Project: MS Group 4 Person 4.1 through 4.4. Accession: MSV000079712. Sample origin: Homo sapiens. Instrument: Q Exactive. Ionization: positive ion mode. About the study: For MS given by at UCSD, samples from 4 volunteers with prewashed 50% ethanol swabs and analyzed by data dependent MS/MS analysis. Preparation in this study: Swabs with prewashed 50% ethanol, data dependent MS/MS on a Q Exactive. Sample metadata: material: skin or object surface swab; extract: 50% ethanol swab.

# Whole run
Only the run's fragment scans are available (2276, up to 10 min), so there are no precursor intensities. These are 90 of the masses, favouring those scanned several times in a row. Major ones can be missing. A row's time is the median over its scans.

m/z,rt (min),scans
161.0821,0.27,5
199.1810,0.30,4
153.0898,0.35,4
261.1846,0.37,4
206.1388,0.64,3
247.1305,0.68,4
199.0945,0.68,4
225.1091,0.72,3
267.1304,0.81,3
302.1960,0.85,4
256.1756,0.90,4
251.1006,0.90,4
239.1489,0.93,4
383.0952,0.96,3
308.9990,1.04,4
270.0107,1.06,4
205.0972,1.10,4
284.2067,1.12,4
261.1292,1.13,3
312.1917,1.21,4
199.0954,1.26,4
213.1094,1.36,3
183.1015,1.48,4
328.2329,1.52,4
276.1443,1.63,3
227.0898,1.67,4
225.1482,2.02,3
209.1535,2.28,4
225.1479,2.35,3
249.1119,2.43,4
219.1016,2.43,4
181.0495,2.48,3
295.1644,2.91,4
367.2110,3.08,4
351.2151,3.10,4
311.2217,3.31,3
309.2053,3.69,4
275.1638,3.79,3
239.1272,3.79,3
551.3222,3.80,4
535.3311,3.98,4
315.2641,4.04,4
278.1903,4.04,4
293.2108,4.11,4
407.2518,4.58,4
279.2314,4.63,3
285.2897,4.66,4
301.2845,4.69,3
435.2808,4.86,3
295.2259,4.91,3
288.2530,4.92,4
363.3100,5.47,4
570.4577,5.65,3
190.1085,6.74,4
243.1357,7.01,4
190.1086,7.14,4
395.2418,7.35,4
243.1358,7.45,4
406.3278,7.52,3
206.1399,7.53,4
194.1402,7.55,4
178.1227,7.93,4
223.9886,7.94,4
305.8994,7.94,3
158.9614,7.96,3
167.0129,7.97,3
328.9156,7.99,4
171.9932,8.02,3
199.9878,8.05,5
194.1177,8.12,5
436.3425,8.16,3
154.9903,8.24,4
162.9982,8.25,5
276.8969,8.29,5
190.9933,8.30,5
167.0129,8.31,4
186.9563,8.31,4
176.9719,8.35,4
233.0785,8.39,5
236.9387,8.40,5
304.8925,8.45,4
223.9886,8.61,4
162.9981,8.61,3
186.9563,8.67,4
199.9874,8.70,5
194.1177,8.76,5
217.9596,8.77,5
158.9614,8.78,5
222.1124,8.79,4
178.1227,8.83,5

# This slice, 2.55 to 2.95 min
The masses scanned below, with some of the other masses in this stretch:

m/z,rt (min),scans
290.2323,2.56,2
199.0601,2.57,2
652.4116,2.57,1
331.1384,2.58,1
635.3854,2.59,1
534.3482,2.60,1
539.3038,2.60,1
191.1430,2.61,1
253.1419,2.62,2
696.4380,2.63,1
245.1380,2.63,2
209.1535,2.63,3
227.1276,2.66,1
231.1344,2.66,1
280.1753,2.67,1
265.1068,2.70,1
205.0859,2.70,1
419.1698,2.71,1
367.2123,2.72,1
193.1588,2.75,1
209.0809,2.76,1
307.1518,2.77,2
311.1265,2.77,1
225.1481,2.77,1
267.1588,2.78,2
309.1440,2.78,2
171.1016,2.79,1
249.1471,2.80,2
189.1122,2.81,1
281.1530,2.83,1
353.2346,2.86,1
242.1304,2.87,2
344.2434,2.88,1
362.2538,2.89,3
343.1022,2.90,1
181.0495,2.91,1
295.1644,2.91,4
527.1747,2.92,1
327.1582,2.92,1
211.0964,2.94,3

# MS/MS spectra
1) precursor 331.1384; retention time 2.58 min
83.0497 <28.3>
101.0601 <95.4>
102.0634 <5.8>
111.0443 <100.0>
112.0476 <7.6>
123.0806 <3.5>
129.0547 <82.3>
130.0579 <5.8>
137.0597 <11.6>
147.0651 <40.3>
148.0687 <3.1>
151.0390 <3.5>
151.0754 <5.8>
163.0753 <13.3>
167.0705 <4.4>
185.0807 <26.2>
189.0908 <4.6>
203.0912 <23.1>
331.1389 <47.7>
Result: Ion formula probably C15H23O8+. Estimated probability 0.59.
Assigned peaks: 83.0497 C5H7O+; 101.0601 C5H9O2+; 111.0443 C6H7O2+; 129.0547 C6H9O3+; 137.0597 C8H9O2+ (C7H14O6 lost); 147.0651 C6H11O4+ (C9H12O4 lost); 151.0754 C9H11O2+ (C6H12O6 lost); 163.0753 C10H11O2+ (C5H12O6 lost); 167.0705 C9H11O3+ (C6H12O5 lost); 185.0807 C9H13O4+ (C6H10O4 lost); 189.0908 C12H13O2+; 203.0912 C9H15O5+ (C6H8O3 lost); 331.1389 C15H23O8+ (precursor)

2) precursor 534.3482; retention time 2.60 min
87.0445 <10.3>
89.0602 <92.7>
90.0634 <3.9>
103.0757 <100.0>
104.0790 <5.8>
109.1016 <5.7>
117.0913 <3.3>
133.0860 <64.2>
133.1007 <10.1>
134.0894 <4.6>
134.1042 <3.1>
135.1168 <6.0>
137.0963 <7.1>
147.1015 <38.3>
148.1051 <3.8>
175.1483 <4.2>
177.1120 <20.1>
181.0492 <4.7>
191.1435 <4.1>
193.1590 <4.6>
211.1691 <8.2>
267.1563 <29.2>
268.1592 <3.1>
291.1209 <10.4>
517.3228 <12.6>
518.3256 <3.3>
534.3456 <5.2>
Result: Likely formula C23H48O12 ([M+NH4]+, ion C23H52NO12+). Estimated probability 1.00. Class: Organooxygen compounds.
Assigned peaks: 87.0445 C4H7O2+; 89.0602 C4H9O2+; 103.0757 C5H11O2+; 109.1016 C8H13+; 133.0860 C6H13O3+; 133.1007 C10H13+; 135.1168 C10H15+; 137.0963 C9H13O+; 147.1015 C7H15O3+; 175.1483 C13H19+; 177.1120 C8H17O4+; 181.0492 C9H9O4+; 191.1435 C13H19O+; 193.1590 C13H21O+; 211.1691 C13H23O2+; 517.3228 C23H49O12+ (NH3 lost); 534.3456 C23H52NO12+ (precursor)
Chance of each structure for C23H48O12 [M+NH4]+: COCCOCCOCCOCCOCCOCCOCCOCCOCCOCCOCCO 47%; not listed 53%

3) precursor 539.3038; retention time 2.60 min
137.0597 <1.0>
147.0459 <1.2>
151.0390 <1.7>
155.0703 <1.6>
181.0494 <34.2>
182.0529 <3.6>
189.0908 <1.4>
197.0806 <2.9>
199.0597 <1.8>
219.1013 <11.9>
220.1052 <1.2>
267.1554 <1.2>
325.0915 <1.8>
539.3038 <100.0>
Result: Appears at about the same time as scan 2, and together they fit one molecule, C23H48O12, as [M+NH4]+ there and [M+Na]+ here. Tentatively COCCOCCOCCOCCOCCOCCOCCOCCOCCOCCOCCO (C23H48O12, [M+Na]+). Estimated probability 0.62. Class: Organooxygen compounds. Another ion of the same compound would help confirm this.
Assigned peaks: 151.0390 C8H7O3+; 155.0703 C8H11O3+; 181.0494 C9H9O4+; 189.0908 C12H13O2+; 197.0806 C10H13O4+; 199.0597 C9H11O5+; 219.1013 C13H15O3+; 539.3038 C23H48NaO12+ (precursor)

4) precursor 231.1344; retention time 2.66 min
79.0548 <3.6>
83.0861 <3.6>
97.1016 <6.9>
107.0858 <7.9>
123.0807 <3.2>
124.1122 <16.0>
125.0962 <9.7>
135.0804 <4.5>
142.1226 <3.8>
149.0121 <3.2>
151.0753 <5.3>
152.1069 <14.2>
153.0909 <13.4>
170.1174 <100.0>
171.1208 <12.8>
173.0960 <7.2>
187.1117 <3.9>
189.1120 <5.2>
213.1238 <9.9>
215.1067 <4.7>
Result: Likely formula C10H18N2O4 ([M+H]+, ion C10H19N2O4+). Estimated probability 0.95. Class: Fatty Acyls.
Assigned peaks: 97.1016 C7H13+ (C3H6N2O4 lost); 107.0858 C8H11+ (C2H8N2O4 lost); 124.1122 C8H14N+ (C2H5NO4 lost); 125.0962 C8H13O+ (C2H6N2O3 lost); 135.0804 C9H11O+; 151.0753 C9H11O2+; 152.1069 C9H14NO+ (CH5NO3 lost); 153.0909 C9H13O2+ (CH6N2O2 lost); 170.1174 C9H16NO2+ (CH3NO2 lost); 189.1120 C9H17O4+ (CH2N2 lost); 213.1238 C10H17N2O3+ (H2O lost)
Chance of each structure for C10H18N2O4 [M+H]+: NC(=O)NC(=O)CCCCCCCC(=O)O (in silico) 22%; not listed 78%

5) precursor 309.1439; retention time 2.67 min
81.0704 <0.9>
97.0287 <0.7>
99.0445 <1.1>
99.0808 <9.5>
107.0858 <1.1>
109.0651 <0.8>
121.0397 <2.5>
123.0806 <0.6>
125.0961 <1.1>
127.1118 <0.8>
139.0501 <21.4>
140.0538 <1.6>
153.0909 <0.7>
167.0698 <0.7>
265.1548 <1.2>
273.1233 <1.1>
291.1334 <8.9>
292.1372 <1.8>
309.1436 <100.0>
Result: Formula C15H20N2O5 ([M+H]+), rings plus double bonds: 7. No structure assigned.
Assigned peaks: 81.0704 C6H9+; 99.0445 C5H7O2+; 99.0808 C6H11O+; 107.0858 C8H11+; 121.0397 C6H5N2O+ (C9H16O4 lost); 125.0961 C8H13O+ (C7H8N2O4 lost); 139.0501 C6H7N2O2+ (C9H14O3 lost); 265.1548 C14H21N2O3+ (CO2 lost); 273.1233 C15H17N2O3+ (2 H2O lost); 291.1334 C15H19N2O4+ (H2O lost); 309.1436 C15H21N2O5+ (precursor)

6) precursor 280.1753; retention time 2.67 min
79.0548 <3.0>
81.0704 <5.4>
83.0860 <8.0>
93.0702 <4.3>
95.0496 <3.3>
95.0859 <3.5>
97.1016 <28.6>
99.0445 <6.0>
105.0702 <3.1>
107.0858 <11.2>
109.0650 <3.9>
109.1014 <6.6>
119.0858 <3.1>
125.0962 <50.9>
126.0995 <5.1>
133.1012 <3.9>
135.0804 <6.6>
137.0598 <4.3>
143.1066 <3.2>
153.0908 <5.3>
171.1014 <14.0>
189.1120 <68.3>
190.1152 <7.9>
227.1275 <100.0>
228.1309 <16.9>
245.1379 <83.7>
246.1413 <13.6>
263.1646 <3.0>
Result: Likely formula C12H22O6 ([M+NH4]+, ion C12H26NO6+). Estimated probability 0.98.
Assigned peaks: 81.0704 C6H9+; 83.0860 C6H11+ (C6H15NO6 lost); 93.0702 C7H9+; 97.1016 C7H13+ (C5H13NO6 lost); 99.0445 C5H7O2+; 107.0858 C8H11+; 109.1014 C8H13+; 125.0962 C8H13O+; 135.0804 C9H11O+; 137.0598 C8H9O2+; 153.0908 C9H13O2+; 171.1014 C9H15O3+; 189.1120 C9H17O4+ (C3H9NO2 lost); 227.1275 C12H19O4+ (2 H2O + NH3 lost); 245.1379 C12H21O5+ (H2O + NH3 lost)

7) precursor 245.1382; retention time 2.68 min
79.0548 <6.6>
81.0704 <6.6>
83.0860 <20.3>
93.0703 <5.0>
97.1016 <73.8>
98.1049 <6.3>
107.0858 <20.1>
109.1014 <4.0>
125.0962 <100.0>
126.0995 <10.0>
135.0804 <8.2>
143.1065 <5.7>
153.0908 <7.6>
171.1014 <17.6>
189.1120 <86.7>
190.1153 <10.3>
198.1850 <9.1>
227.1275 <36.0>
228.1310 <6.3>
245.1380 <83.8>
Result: Elutes with scan 6, and the two masses fit one molecule, C12H22O6, as [M+NH4]+ there and [M+H-H2O]+ here. So this ion is probably C12H21O5+.
Assigned peaks: 79.0548 C6H7+ (C6H14O5 lost); 81.0704 C6H9+ (C6H12O5 lost); 83.0860 C6H11+ (C6H10O5 lost); 93.0703 C7H9+ (C5H12O5 lost); 97.1016 C7H13+ (C5H8O5 lost); 107.0858 C8H11+ (C4H10O5 lost); 109.1014 C8H13+ (C4H8O5 lost); 125.0962 C8H13O+ (C4H8O4 lost); 135.0804 C9H11O+; 143.1065 C8H15O2+ (C4H6O3 lost); 153.0908 C9H13O2+ (C3H8O3 lost); 171.1014 C9H15O3+ (C3H6O2 lost); 189.1120 C9H17O4+ (C3H4O lost); 227.1275 C12H19O4+ (H2O lost); 245.1380 C12H21O5+ (precursor)

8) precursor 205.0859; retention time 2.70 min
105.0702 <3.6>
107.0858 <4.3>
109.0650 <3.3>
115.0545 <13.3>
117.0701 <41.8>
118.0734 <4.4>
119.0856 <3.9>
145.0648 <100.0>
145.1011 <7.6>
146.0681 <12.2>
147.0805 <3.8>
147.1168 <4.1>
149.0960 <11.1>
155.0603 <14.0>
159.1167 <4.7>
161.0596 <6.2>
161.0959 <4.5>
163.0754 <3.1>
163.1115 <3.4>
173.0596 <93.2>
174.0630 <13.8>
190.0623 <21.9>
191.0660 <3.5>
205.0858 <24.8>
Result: Composition C12H13O3+; not identified further. Estimated probability 1.00.
Assigned peaks: 107.0858 C8H11+ (C4H2O3 lost); 115.0545 C9H7+ (C3H6O3 lost); 117.0701 C9H9+ (C3H4O3 lost); 145.0648 C10H9O+ (C2H4O2 lost); 149.0960 C10H13O+ (C2O2 lost); 161.0596 C10H9O2+ (C2H4O lost); 161.0959 C11H13O+ (CO2 lost); 173.0596 C11H9O2+ (CH4O lost); 190.0623 C11H10O3+•; 205.0858 C12H13O3+ (precursor)

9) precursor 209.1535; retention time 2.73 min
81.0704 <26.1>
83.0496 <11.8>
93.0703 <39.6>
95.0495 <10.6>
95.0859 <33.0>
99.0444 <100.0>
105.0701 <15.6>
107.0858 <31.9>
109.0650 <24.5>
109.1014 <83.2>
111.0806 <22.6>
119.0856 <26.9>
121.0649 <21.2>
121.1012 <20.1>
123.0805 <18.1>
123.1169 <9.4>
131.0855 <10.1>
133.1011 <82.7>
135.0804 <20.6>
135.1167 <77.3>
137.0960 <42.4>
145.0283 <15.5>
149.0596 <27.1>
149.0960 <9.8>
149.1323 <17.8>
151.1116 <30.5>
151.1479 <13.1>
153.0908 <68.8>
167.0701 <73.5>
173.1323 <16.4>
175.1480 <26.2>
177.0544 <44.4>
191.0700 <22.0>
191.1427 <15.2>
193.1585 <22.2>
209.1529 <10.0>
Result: Composition C13H21O2+; not identified further. Estimated probability 1.00.
Assigned peaks: 81.0704 C6H9+ (C7H12O2 lost); 83.0496 C5H7O+ (C8H14O lost); 93.0703 C7H9+ (C6H12O2 lost); 95.0495 C6H7O+ (C7H14O lost); 95.0859 C7H11+ (C6H10O2 lost); 99.0444 C5H7O2+ (C8H14 lost); 105.0701 C8H9+ (C5H12O2 lost); 107.0858 C8H11+ (C5H10O2 lost); 109.0650 C7H9O+ (C6H12O lost); 109.1014 C8H13+ (C5H8O2 lost); 111.0806 C7H11O+ (C6H10O lost); 119.0856 C9H11+ (C4H10O2 lost); 121.0649 C8H9O+ (C5H12O lost); 121.1012 C9H13+ (C4H8O2 lost); 123.0805 C8H11O+ (C5H10O lost); 123.1169 C9H15+ (C4H6O2 lost); 131.0855 C10H11+; 133.1011 C10H13+ (C3H8O2 lost); 135.0804 C9H11O+ (C4H10O lost); 135.1167 C10H15+ (C3H6O2 lost); 137.0960 C9H13O+ (C4H8O lost); 149.0960 C10H13O+ (C3H8O lost); 149.1323 C11H17+ (C2H4O2 lost); 151.1116 C10H15O+ (C3H6O lost); 151.1479 C11H19+ (C2H2O2 lost); 153.0908 C9H13O2+ (C4H8 lost); 173.1323 C13H17+ (2 H2O lost); 191.1427 C13H19O+ (H2O lost); 209.1529 C13H21O2+ (precursor)

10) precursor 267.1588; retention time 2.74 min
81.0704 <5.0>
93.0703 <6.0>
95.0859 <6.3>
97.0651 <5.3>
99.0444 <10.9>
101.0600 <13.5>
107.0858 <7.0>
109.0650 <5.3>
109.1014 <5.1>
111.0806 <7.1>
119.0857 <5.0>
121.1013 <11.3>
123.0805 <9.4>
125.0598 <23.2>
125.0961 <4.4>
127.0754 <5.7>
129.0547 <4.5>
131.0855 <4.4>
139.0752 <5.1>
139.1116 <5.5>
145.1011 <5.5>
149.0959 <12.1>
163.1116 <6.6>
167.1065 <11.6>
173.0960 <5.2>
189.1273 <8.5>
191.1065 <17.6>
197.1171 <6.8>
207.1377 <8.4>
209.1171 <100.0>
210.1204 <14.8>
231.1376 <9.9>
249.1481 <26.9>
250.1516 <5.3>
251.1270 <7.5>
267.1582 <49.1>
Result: Composition C15H23O4+; not identified further. Estimated probability 1.00.
Assigned peaks: 81.0704 C6H9+ (C9H14O4 lost); 93.0703 C7H9+ (C8H14O4 lost); 95.0859 C7H11+ (C8H12O4 lost); 97.0651 C6H9O+ (C9H14O3 lost); 99.0444 C5H7O2+ (C10H16O2 lost); 101.0600 C5H9O2+ (C10H14O2 lost); 107.0858 C8H11+ (C7H12O4 lost); 109.0650 C7H9O+ (C8H14O3 lost); 109.1014 C8H13+ (C7H10O4 lost); 111.0806 C7H11O+ (C8H12O3 lost); 119.0857 C9H11+ (C6H12O4 lost); 121.1013 C9H13+ (C6H10O4 lost); 123.0805 C8H11O+ (C7H12O3 lost); 125.0598 C7H9O2+ (C8H14O2 lost); 125.0961 C8H13O+ (C7H10O3 lost); 127.0754 C7H11O2+ (C8H12O2 lost); 129.0547 C6H9O3+ (C9H14O lost); 131.0855 C10H11+ (C5H12O4 lost); 139.0752 C8H11O2+ (C7H12O2 lost); 139.1116 C9H15O+ (C6H8O3 lost); 145.1011 C11H13+ (C4H10O4 lost); 149.0959 C10H13O+ (C5H10O3 lost); 163.1116 C11H15O+ (C4H8O3 lost); 167.1065 C10H15O2+ (C5H8O2 lost); 173.0960 C12H13O+; 189.1273 C13H17O+ (C2H6O3 lost); 191.1065 C12H15O2+ (C3H8O2 lost); 197.1171 C11H17O3+ (C4H6O lost); 207.1377 C13H19O2+ (C2H4O2 lost); 209.1171 C12H17O3+ (C3H6O lost); 231.1376 C15H19O2+ (2 H2O lost); 249.1481 C15H21O3+ (H2O lost); 251.1270 C14H19O4+ (CH4 lost); 267.1582 C15H23O4+ (precursor)

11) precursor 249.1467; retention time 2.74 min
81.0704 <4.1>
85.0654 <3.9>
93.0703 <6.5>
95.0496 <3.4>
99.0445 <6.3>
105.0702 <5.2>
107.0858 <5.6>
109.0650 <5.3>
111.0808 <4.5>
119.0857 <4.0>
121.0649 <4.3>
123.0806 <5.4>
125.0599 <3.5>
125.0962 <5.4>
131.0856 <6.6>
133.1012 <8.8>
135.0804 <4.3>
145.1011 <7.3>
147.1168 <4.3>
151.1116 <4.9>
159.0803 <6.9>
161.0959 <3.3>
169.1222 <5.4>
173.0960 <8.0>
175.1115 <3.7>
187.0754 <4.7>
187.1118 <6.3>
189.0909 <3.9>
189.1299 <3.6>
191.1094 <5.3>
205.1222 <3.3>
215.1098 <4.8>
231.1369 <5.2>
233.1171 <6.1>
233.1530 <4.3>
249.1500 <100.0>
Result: Likely formula C15H20O3 ([M+H]+, ion C15H21O3+). Estimated probability 0.75.
Assigned peaks: 81.0704 C6H9+ (C9H12O3 lost); 85.0654 C5H9O+ (C10H12O2 lost); 93.0703 C7H9+ (C8H12O3 lost); 95.0496 C6H7O+ (C9H14O2 lost); 99.0445 C5H7O2+ (C10H14O lost); 105.0702 C8H9+ (C7H12O3 lost); 107.0858 C8H11+ (C7H10O3 lost); 109.0650 C7H9O+ (C8H12O2 lost); 111.0808 C7H11O+ (C8H10O2 lost); 119.0857 C9H11+ (C6H10O3 lost); 121.0649 C8H9O+ (C7H12O2 lost); 123.0806 C8H11O+ (C7H10O2 lost); 125.0599 C7H9O2+ (C8H12O lost); 125.0962 C8H13O+ (C7H8O2 lost); 131.0856 C10H11+ (C5H10O3 lost); 133.1012 C10H13+ (C5H8O3 lost); 135.0804 C9H11O+ (C6H10O2 lost); 145.1011 C11H13+ (C4H8O3 lost); 147.1168 C11H15+ (C4H6O3 lost); 151.1116 C10H15O+ (C5H6O2 lost); 159.0803 C11H11O+ (C4H10O2 lost); 161.0959 C11H13O+ (C4H8O2 lost); 169.1222 C10H17O2+ (C5H4O lost); 173.0960 C12H13O+ (C3H8O2 lost); 175.1115 C12H15O+ (C3H6O2 lost); 187.0754 C12H11O2+; 187.1118 C13H15O+ (C2H6O2 lost); 189.0909 C12H13O2+ (C3H8O lost); 205.1222 C13H17O2+ (C2H4O lost); 233.1171 C14H17O3+ (CH4 lost); 249.1500 C15H21O3+ (precursor)

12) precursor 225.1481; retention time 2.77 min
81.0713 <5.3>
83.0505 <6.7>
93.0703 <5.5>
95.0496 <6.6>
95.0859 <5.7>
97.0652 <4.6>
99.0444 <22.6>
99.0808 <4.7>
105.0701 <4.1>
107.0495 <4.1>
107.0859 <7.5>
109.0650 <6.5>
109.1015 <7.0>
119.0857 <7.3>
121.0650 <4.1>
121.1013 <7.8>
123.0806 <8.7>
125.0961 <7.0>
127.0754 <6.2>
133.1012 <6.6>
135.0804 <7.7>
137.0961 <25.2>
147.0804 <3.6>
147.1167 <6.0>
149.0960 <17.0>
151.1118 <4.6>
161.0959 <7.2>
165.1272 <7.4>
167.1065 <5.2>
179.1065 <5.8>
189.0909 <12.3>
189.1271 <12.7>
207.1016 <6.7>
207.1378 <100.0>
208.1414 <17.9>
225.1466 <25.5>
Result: Likely formula C13H20O3 ([M+H]+, ion C13H21O3+). Estimated probability 0.94.
Assigned peaks: 93.0703 C7H9+ (C6H12O3 lost); 95.0496 C6H7O+ (C7H14O2 lost); 95.0859 C7H11+ (C6H10O3 lost); 97.0652 C6H9O+ (C7H12O2 lost); 99.0444 C5H7O2+ (C8H14O lost); 99.0808 C6H11O+ (C7H10O2 lost); 105.0701 C8H9+ (C5H12O3 lost); 107.0495 C7H7O+ (C6H14O2 lost); 107.0859 C8H11+ (C5H10O3 lost); 109.0650 C7H9O+ (C6H12O2 lost); 109.1015 C8H13+ (C5H8O3 lost); 119.0857 C9H11+ (C4H10O3 lost); 121.0650 C8H9O+ (C5H12O2 lost); 121.1013 C9H13+ (C4H8O3 lost); 123.0806 C8H11O+ (C5H10O2 lost); 125.0961 C8H13O+ (C5H8O2 lost); 127.0754 C7H11O2+ (C6H10O lost); 133.1012 C10H13+ (C3H8O3 lost); 135.0804 C9H11O+ (C4H10O2 lost); 137.0961 C9H13O+ (C4H8O2 lost); 147.1167 C11H15+ (C2H6O3 lost); 149.0960 C10H13O+ (C3H8O2 lost); 151.1118 C10H15O+ (C3H6O2 lost); 161.0959 C11H13O+; 165.1272 C11H17O+ (C2H4O2 lost); 167.1065 C10H15O2+ (C3H6O lost); 179.1065 C11H15O2+ (C2H6O lost); 189.1271 C13H17O+ (2 H2O lost); 207.1378 C13H19O2+ (H2O lost); 225.1466 C13H21O3+ (precursor)

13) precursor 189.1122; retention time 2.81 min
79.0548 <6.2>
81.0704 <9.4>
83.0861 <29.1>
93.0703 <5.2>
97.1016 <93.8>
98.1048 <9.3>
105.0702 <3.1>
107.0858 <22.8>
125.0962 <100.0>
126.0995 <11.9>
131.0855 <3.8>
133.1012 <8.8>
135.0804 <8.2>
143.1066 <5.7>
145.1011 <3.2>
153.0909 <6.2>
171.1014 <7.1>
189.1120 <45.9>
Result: Putatively Azelaic acid (C9H16O4, [M+H]+): O=C(O)CCCCCCCC(=O)O Lipid shorthand: FA 9:1;O2. (Lipids and lipid-like molecules / Fatty Acyls).
Assigned peaks: 79.0548 C6H7+; 81.0704 C6H9+ (C3H8O4 lost); 83.0861 C6H11+ (C3H6O4 lost); 93.0703 C7H9+; 97.1016 C7H13+ (C2H4O4 lost); 107.0858 C8H11+; 125.0962 C8H13O+ (CH2O2 + H2O lost); 135.0804 C9H11O+ (3 H2O lost); 143.1066 C8H15O2+ (CH2O2 lost); 153.0909 C9H13O2+ (2 H2O lost); 171.1014 C9H15O3+ (H2O lost); 189.1120 C9H17O4+ (precursor)

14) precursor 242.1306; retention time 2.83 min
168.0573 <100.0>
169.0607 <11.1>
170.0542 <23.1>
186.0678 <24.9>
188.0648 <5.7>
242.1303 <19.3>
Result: threo-Dihydrobupropion, CC(NC(C)(C)C)C(O)c1cccc(Cl)c1; C13H20ClNO, [M+H]+. No standard was run. Estimated probability 0.96. Class: Benzene and substituted derivatives.
Assigned peaks: 168.0573 C9H11ClN+ (C4H10O lost); 186.0678 C9H13ClNO+ (*NC(C)C(O)c1cccc(Cl)c1); 242.1303 C13H21ClNO+ (precursor)
Chance of each structure for C13H20ClNO [M+H]+: threo-Dihydrobupropion, CC(NC(C)(C)C)C(O)c1cccc(Cl)c1 96%; not listed 4%

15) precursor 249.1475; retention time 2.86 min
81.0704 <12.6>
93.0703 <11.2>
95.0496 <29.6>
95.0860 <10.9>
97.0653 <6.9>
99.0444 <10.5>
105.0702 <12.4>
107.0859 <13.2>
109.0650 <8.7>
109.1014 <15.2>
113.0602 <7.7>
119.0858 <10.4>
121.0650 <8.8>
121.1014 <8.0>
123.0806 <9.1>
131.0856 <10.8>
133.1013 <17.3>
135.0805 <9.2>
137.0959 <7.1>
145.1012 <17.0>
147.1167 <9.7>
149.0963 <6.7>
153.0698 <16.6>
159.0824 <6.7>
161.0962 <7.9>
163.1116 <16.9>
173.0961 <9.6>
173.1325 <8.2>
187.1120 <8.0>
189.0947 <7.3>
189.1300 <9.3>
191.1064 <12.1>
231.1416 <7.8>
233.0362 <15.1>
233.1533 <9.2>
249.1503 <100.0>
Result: Composition C15H21O3+; not identified further. Estimated probability 1.00.
Assigned peaks: 81.0704 C6H9+ (C9H12O3 lost); 93.0703 C7H9+ (C8H12O3 lost); 95.0496 C6H7O+ (C9H14O2 lost); 95.0860 C7H11+ (C8H10O3 lost); 97.0653 C6H9O+ (C9H12O2 lost); 99.0444 C5H7O2+ (C10H14O lost); 105.0702 C8H9+ (C7H12O3 lost); 107.0859 C8H11+ (C7H10O3 lost); 109.0650 C7H9O+ (C8H12O2 lost); 109.1014 C8H13+ (C7H8O3 lost); 113.0602 C6H9O2+ (C9H12O lost); 119.0858 C9H11+ (C6H10O3 lost); 121.0650 C8H9O+ (C7H12O2 lost); 121.1014 C9H13+ (C6H8O3 lost); 123.0806 C8H11O+ (C7H10O2 lost); 131.0856 C10H11+ (C5H10O3 lost); 133.1013 C10H13+ (C5H8O3 lost); 135.0805 C9H11O+ (C6H10O2 lost); 137.0959 C9H13O+ (C6H8O2 lost); 145.1012 C11H13+ (C4H8O3 lost); 147.1167 C11H15+ (C4H6O3 lost); 149.0963 C10H13O+ (C5H8O2 lost); 153.0698 C12H9+; 161.0962 C11H13O+ (C4H8O2 lost); 163.1116 C11H15O+ (C4H6O2 lost); 173.0961 C12H13O+ (C3H8O2 lost); 173.1325 C13H17+ (C2H4O3 lost); 187.1120 C13H15O+ (C2H6O2 lost); 191.1064 C12H15O2+ (C3H6O lost); 249.1503 C15H21O3+ (precursor)

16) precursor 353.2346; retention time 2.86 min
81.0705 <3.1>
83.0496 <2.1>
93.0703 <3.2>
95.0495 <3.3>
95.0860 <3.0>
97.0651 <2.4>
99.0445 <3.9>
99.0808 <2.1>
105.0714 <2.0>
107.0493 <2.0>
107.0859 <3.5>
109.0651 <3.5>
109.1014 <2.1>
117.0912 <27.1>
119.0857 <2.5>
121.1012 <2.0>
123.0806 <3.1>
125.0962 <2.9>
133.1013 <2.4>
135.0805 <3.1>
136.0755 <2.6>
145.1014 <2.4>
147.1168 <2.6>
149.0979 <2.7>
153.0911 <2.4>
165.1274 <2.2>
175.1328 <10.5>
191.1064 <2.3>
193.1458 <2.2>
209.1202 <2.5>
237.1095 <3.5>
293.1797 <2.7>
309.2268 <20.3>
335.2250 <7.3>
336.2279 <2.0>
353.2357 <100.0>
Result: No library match. No confident formula. Neutral losses: H2O to 335.2250. Low-mass fragments fit 147.1168 C11H15+, 145.1014 C11H13+, 135.0805 C9H11O+, 133.1013 C10H13+, 125.0962 C8H13O+, 123.0806 C8H11O+, 121.1012 C9H13+, 119.0857 C9H11+, 117.0912 C6H13O2+, 109.1014 C8H13+, 109.0651 C7H9O+, 107.0859 C8H11+, 107.0493 C7H7O+, 99.0808 C6H11O+, 99.0445 C5H7O2+, 97.0651 C6H9O+, 95.0860 C7H11+, 95.0495 C6H7O+, 93.0703 C7H9+, 83.0496 C5H7O+, 81.0705 C6H9+.

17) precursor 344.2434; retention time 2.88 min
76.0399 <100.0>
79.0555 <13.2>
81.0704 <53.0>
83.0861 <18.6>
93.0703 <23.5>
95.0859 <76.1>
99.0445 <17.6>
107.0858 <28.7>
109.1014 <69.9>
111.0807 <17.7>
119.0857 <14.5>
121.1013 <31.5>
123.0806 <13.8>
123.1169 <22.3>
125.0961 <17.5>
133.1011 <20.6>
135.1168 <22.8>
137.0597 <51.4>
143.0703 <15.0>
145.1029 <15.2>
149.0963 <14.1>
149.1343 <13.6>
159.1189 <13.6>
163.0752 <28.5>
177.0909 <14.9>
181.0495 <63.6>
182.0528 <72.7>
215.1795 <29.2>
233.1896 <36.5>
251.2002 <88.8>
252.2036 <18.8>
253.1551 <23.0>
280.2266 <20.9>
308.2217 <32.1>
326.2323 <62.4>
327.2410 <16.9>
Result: Ion formula probably C18H34NO5+. Estimated probability 0.56.
Assigned peaks: 76.0399 C2H6NO2+; 81.0704 C6H9+; 83.0861 C6H11+; 93.0703 C7H9+; 95.0859 C7H11+; 99.0445 C5H7O2+; 107.0858 C8H11+; 109.1014 C8H13+; 111.0807 C7H11O+; 119.0857 C9H11+; 121.1013 C9H13+; 123.0806 C8H11O+; 123.1169 C9H15+; 125.0961 C8H13O+; 133.1011 C10H13+; 135.1168 C10H15+; 137.0597 C8H9O2+; 143.0703 C7H11O3+; 149.0963 C10H13O+; 163.0752 C10H11O2+; 177.0909 C11H13O2+; 181.0495 C9H9O4+; 215.1795 C16H23+; 233.1896 C16H25O+; 251.2002 C16H27O2+ (C2H7NO3 lost); 280.2266 C17H30NO2+ (CH2O2 + H2O lost); 308.2217 C18H30NO3+ (2 H2O lost); 326.2323 C18H32NO4+ (H2O lost)
Chance of each structure for C18H33NO5 [M+H]+: O=C(O)CNC(=O)CCCCCCCCC(=O)CCCCCCO (in silico) 13%; not listed 87%

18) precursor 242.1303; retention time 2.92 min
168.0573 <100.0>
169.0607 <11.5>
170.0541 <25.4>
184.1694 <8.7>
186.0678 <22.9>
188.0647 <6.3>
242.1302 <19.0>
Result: threo-Dihydrobupropion, CC(NC(C)(C)C)C(O)c1cccc(Cl)c1; C13H20ClNO, [M+H]+. No standard was run. Estimated probability 0.96. Class: Benzene and substituted derivatives.
Assigned peaks: 168.0573 C9H11ClN+ (C4H10O lost); 186.0678 C9H13ClNO+ (*NC(C)C(O)c1cccc(Cl)c1); 242.1302 C13H21ClNO+ (precursor)
Chance of each structure for C13H20ClNO [M+H]+: threo-Dihydrobupropion, CC(NC(C)(C)C)C(O)c1cccc(Cl)c1 96%; not listed 4%

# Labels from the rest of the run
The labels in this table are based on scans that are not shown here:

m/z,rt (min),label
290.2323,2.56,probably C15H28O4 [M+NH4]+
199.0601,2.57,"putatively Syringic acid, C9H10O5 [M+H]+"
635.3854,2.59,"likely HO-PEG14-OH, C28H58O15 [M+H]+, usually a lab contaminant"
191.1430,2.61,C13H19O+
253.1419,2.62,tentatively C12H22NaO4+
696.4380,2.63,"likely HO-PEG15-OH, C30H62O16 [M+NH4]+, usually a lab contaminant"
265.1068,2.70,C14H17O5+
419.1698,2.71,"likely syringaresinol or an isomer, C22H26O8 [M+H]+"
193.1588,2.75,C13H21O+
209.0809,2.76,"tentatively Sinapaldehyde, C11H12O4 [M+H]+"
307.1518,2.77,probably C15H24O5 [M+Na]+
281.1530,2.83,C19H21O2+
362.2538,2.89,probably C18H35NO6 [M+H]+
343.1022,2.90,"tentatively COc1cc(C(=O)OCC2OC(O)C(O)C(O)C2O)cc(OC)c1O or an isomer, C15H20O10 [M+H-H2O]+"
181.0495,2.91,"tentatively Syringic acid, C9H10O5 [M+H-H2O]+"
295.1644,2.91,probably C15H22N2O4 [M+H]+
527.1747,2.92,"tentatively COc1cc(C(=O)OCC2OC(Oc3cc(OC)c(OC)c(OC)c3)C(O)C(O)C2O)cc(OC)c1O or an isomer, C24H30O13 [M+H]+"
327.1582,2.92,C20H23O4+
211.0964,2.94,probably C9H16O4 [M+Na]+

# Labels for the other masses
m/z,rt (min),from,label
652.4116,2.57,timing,"probably [M+NH4]+ of the molecule that gives 635.3854 (likely HO-PEG14-OH), usually a lab contaminant"
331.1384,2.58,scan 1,tentatively C15H23O8+
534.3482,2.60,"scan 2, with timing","probably [M+NH4]+ of the molecule that gives 539.3038 (tentatively COCCOCCOCCOCCOCCOCCOCCOCCOCCOCCOCCO), usually a lab contaminant"
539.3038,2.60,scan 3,"tentatively COCCOCCOCCOCCOCCOCCOCCOCCOCCOCCOCCO, C23H48O12 [M+Na]+, usually a lab contaminant"
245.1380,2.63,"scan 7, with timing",probably [M+H-H2O]+ of the molecule that gives 280.1753 (C12H22O6)
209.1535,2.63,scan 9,C13H21O2+
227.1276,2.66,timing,probably [M+H-2H2O]+ of the molecule that gives 280.1753 (C12H22O6)
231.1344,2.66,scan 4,probably C10H18N2O4 [M+H]+
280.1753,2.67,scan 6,probably C12H22O6 [M+NH4]+
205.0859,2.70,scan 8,C12H13O3+
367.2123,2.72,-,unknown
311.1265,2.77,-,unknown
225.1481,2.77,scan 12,probably C13H20O3 [M+H]+
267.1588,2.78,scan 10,C15H23O4+
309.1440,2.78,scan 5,probably C15H20N2O5 [M+H]+
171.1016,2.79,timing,probably [M+H-H2O]+ of the molecule that gives 189.1122 (putatively Azelaic acid)
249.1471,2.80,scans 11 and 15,probably C15H20O3 [M+H]+
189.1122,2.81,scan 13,"putatively Azelaic acid, C9H16O4 [M+H]+"
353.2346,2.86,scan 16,unknown
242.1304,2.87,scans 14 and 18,"threo-Dihydrobupropion, C13H20ClNO [M+H]+"
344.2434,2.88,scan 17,tentatively C18H34NO5+

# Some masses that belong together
- At 2.59 min, 2 masses probably come from one molecule, likely HO-PEG14-OH (C28H58O15), usually a lab contaminant: 635.3854 [M+H]+ and 652.4116 [M+NH4]+.
- At 2.60 min, 2 masses probably come from one molecule, tentatively COCCOCCOCCOCCOCCOCCOCCOCCOCCOCCOCCO (C23H48O12), usually a lab contaminant: 539.3038 [M+Na]+ and 534.3482 [M+NH4]+.
- At 2.67 min, 3 masses probably come from one molecule, C12H22O6: 280.1753 [M+NH4]+, 245.1380 [M+H-H2O]+ and 227.1276 [M+H-2H2O]+.
- At 2.81 min, 2 masses probably come from one molecule, putatively Azelaic acid (C9H16O4): 189.1122 [M+H]+ and 171.1016 [M+H-H2O]+.